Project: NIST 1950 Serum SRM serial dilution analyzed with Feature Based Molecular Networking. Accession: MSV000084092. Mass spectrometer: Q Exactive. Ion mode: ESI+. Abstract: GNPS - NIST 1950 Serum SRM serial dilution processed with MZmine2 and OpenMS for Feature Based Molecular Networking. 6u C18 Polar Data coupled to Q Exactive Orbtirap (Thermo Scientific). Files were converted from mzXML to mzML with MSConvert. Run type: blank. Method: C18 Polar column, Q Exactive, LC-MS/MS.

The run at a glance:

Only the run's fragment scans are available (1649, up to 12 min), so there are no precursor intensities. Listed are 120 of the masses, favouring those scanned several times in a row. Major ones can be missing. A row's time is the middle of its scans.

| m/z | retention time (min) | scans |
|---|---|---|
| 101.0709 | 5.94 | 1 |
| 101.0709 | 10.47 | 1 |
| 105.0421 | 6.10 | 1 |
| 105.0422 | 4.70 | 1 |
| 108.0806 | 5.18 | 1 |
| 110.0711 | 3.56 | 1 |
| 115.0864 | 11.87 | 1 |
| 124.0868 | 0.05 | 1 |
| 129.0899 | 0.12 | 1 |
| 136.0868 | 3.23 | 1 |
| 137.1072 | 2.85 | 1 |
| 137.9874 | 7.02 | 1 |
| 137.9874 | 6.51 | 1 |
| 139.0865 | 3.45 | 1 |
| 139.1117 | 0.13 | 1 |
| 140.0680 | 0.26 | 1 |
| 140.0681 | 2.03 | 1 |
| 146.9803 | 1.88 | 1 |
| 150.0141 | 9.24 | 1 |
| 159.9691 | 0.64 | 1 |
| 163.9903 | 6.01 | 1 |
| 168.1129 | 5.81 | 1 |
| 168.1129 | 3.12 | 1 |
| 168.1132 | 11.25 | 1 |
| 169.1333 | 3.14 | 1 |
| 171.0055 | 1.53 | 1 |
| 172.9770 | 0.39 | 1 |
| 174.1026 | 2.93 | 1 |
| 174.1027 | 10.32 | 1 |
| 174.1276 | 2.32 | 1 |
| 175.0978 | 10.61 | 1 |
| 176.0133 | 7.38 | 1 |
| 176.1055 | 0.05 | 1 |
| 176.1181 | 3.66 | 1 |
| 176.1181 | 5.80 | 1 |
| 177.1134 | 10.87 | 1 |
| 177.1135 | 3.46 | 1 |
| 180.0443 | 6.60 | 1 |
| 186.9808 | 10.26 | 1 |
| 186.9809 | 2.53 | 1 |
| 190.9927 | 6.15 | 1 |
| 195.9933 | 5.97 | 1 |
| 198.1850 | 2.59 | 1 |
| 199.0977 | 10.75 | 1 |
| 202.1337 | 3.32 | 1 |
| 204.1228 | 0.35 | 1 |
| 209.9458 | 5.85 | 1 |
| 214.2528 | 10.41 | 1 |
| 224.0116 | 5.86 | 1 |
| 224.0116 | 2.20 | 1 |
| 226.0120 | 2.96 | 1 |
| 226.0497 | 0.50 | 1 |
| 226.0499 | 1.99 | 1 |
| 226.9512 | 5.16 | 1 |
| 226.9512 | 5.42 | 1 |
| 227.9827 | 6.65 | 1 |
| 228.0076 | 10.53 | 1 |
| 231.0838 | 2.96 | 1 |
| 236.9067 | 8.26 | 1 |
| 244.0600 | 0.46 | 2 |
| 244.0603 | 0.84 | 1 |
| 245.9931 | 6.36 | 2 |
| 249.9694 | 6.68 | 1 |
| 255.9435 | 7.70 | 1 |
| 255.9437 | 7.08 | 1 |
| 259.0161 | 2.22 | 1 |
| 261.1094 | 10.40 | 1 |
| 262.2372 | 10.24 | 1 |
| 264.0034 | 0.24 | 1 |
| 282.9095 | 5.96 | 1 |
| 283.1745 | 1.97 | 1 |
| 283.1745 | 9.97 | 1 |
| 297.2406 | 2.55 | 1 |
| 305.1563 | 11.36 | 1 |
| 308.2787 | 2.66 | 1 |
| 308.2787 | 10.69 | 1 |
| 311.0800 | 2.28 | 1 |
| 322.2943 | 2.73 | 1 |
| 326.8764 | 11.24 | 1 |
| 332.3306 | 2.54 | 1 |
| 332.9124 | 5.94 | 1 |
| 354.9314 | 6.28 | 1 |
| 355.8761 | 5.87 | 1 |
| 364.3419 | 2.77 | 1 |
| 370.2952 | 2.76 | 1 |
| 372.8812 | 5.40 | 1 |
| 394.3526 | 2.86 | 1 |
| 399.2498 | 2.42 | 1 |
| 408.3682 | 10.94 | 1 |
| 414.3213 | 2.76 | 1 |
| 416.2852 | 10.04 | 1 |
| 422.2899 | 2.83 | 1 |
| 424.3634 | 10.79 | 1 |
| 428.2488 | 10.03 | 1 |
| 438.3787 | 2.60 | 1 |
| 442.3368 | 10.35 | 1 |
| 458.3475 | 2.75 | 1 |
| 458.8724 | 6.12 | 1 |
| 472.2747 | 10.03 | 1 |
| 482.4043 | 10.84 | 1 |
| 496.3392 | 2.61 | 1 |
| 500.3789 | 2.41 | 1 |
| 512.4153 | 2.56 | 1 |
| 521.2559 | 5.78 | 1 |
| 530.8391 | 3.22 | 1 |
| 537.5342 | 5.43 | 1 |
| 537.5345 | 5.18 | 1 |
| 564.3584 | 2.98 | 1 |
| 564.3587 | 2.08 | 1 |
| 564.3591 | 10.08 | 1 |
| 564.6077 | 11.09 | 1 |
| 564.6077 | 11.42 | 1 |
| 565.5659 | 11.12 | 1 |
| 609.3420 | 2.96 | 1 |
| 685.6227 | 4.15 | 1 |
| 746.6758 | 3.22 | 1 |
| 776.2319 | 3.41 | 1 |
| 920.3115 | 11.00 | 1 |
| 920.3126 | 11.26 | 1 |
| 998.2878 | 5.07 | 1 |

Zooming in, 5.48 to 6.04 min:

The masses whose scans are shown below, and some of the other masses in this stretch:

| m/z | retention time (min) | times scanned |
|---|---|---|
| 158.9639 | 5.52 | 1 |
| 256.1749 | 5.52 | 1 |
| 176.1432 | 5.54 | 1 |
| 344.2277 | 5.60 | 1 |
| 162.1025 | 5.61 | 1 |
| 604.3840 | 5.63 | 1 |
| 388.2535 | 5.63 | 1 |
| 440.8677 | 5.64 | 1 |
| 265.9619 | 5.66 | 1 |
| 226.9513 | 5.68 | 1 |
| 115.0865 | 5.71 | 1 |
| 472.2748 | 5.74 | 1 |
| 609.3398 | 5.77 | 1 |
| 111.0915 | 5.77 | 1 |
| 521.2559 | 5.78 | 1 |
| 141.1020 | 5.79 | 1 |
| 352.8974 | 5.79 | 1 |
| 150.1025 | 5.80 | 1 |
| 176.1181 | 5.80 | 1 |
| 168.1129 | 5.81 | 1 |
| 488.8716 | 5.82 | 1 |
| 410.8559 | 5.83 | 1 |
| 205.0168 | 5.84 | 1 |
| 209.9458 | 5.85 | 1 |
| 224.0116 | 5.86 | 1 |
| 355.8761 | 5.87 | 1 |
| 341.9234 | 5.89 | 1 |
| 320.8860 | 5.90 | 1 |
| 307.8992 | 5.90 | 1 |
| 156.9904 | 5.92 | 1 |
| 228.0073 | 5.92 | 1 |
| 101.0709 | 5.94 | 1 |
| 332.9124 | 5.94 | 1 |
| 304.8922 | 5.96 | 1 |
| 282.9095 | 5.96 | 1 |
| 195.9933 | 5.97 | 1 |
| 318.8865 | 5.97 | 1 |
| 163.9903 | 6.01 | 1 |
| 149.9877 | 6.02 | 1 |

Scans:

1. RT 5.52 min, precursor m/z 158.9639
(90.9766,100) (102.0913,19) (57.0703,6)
Reads as salt cluster ion. Confidence 0.80.

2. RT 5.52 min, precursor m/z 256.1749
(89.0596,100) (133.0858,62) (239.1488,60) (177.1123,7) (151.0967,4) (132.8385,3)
[M+NH4]+ of C10H22O6; best candidate, uncertain: pentaethylene glycol, OCCOCCOCCOCCOCCO. Confidence 0.61. Class: Organooxygen compounds.
Ranked candidates for C10H22O6 [M+NH4]+: pentaethylene glycol, OCCOCCOCCOCCOCCO 61% | other 39%
Peak assignments: 89.0596 C4H9O2+ | 133.0858 C6H13O3+ | 177.1123 C8H17O4+ | 239.1488 C10H23O6+

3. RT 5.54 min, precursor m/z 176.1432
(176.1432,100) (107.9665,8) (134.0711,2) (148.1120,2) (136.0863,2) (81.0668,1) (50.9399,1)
Ion formula probably C12H18N+. This spectrum alone may not be enough to confirm it.

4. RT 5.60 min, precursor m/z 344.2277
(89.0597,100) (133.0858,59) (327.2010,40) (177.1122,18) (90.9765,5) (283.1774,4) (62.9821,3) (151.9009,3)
[M+NH4]+ of C14H30O8; best candidate, uncertain: heptaethylene glycol, OCCOCCOCCOCCOCCOCCOCCO. Confidence 0.62. Class: Organooxygen compounds.
Ranked candidates for C14H30O8 [M+NH4]+: heptaethylene glycol, OCCOCCOCCOCCOCCOCCOCCO 62% | other 38%
Peak assignments: 89.0597 C4H9O2+ | 133.0858 C6H13O3+ | 177.1122 C8H17O4+ | 327.2010 C14H31O8+

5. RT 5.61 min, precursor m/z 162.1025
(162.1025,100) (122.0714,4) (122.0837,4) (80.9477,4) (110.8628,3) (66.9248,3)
C9H12N3+; most likely C9H11N3 as [M+H]+. No structure assigned.

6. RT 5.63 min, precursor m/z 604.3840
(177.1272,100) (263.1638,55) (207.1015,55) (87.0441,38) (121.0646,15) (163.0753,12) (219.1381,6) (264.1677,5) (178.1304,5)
[M+NH4]+ of C34H50O8; best candidate, uncertain: Cc1cc(CCC(=O)OCCOCCOCCOC(=O)CCc2cc(C)c(O)c(C(C)(C)C)c2)cc(C(C)(C)C)c1O. Confidence 0.65. Class: Benzene and substituted derivatives.
Ranked candidates for C34H50O8 [M+NH4]+: Cc1cc(CCC(=O)OCCOCCOCCOC(=O)CCc2cc(C)c(O)c(C(C)(C)C)c2)cc(C(C)(C)C)c1O 65% | other 35%
Peak assignments: 87.0441 C4H7O2+ | 121.0646 C8H9O+ | 163.0753 C10H11O2+ | 177.1272 C12H17O+ | 207.1015 C12H15O3+ | 219.1381 C14H19O2+ | 263.1638 C16H23O3+

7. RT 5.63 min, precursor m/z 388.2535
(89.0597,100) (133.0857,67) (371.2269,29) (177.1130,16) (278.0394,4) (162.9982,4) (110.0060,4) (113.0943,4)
[M+NH4]+ of C16H34O9; best candidate, uncertain: Octaethylene glycol, OCCOCCOCCOCCOCCOCCOCCOCCO. Confidence 0.63.
Ranked candidates for C16H34O9 [M+NH4]+: Octaethylene glycol, OCCOCCOCCOCCOCCOCCOCCOCCO 63% | other 37%
Peak assignments: 89.0597 C4H9O2+ | 133.0857 C6H13O3+ | 177.1130 C8H17O4+ | 371.2269 C16H35O9+

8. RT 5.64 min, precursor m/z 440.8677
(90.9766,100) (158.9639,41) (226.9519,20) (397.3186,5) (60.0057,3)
Reads as inorganic or metal-containing ion. Confidence 0.80.

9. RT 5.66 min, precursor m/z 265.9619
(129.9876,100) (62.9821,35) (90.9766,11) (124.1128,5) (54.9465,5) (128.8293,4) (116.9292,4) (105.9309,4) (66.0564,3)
Reads as inorganic or metal-containing ion. Confidence 0.80.

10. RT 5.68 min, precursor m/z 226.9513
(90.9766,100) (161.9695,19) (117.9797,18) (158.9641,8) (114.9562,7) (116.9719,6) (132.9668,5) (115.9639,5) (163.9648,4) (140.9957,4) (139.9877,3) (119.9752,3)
Reads as salt cluster ion. Confidence 0.80.

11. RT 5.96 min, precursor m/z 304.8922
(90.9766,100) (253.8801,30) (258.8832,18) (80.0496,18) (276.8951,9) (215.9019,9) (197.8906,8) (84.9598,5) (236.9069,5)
Reads as inorganic or metal-containing ion. Confidence 0.80.

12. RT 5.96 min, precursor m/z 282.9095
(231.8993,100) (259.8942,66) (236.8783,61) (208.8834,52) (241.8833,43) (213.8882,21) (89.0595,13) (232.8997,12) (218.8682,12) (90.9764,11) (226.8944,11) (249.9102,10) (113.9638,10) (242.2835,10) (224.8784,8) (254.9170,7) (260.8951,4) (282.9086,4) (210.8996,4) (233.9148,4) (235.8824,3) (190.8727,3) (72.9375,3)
Reads as inorganic or metal-containing ion. Confidence 0.80.

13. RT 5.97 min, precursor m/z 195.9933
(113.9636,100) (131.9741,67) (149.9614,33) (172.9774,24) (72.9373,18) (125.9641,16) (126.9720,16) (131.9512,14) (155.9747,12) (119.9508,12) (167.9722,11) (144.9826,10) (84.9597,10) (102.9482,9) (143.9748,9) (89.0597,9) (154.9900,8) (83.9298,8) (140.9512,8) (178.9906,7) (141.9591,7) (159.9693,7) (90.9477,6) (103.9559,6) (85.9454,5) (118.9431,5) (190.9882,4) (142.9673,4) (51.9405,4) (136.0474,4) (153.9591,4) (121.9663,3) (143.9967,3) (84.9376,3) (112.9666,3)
Reads as inorganic or metal-containing ion. Confidence 0.80.

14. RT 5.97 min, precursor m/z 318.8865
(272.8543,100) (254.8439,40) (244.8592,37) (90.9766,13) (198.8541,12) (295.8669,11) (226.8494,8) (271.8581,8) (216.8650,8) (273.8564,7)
Reads as inorganic or metal-containing ion. Confidence 0.80.

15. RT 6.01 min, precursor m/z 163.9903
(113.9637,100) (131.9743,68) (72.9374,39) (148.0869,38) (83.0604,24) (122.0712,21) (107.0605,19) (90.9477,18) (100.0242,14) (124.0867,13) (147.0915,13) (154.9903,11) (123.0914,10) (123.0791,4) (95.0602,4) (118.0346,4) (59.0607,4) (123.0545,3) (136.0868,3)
Reads as inorganic or metal-containing ion. Confidence 0.80.

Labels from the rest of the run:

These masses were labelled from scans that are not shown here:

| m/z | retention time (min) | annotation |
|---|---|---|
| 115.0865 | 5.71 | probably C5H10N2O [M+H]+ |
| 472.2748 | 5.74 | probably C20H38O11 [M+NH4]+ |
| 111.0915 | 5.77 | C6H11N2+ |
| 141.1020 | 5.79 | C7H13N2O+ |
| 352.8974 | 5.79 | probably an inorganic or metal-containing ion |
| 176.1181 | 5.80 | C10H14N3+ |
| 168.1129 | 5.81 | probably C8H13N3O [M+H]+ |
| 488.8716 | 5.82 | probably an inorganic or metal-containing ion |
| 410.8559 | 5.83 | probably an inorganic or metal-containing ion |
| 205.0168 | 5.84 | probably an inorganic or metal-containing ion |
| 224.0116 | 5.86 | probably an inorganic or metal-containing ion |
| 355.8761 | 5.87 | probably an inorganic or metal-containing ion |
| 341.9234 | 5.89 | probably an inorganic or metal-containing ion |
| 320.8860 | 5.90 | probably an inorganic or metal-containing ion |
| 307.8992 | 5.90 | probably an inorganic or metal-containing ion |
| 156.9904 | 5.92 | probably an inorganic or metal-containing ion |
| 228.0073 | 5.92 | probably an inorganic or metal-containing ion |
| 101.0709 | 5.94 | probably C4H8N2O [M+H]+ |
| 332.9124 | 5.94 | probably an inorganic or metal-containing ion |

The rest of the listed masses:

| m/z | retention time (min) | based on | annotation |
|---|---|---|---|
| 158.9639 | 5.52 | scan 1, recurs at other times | probably a salt cluster ion (perhaps background, or a peak's tail) |
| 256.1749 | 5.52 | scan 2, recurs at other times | tentatively pentaethylene glycol, C10H22O6 [M+NH4]+, usually a lab contaminant (perhaps background, or a peak's tail) |
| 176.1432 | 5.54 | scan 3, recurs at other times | tentatively C12H18N+ (perhaps background, or a peak's tail) |
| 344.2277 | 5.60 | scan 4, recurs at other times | tentatively heptaethylene glycol, C14H30O8 [M+NH4]+, usually a lab contaminant (perhaps background, or a peak's tail) |
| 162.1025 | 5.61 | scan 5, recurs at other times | probably C9H11N3 [M+H]+ (perhaps background, or a peak's tail) |
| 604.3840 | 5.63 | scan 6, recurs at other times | tentatively Cc1cc(CCC(=O)OCCOCCOCCOC(=O)CCc2cc(C)c(O)c(C(C)(C)C)c2)cc(C(C)(C)C)c1O, C34H50O8 [M+NH4]+, usually a lab contaminant (perhaps background, or a peak's tail) |
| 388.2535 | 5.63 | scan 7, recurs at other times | tentatively Octaethylene glycol, C16H34O9 [M+NH4]+, usually a lab contaminant (perhaps background, or a peak's tail) |
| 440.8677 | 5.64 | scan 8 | probably an inorganic or metal-containing ion |
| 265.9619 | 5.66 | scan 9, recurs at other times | probably an inorganic or metal-containing ion (perhaps background, or a peak's tail) |
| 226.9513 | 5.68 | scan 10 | probably a salt cluster ion |
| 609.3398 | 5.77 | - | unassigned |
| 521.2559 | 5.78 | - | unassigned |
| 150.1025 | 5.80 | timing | probably [M+H-H2O]+ of the molecule that gives 168.1129 (C8H13N3O) |
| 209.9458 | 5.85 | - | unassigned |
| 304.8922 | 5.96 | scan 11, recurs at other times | probably an inorganic or metal-containing ion (perhaps background, or a peak's tail) |
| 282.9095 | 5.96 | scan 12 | probably an inorganic or metal-containing ion |
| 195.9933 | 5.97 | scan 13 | probably an inorganic or metal-containing ion |
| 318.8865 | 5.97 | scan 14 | probably an inorganic or metal-containing ion |
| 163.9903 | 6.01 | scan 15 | probably an inorganic or metal-containing ion |
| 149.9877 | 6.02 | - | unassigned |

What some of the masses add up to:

- At 5.81 min, 2 masses probably come from one molecule, C8H13N3O: 168.1129 [M+H]+ and 150.1025 [M+H-H2O]+.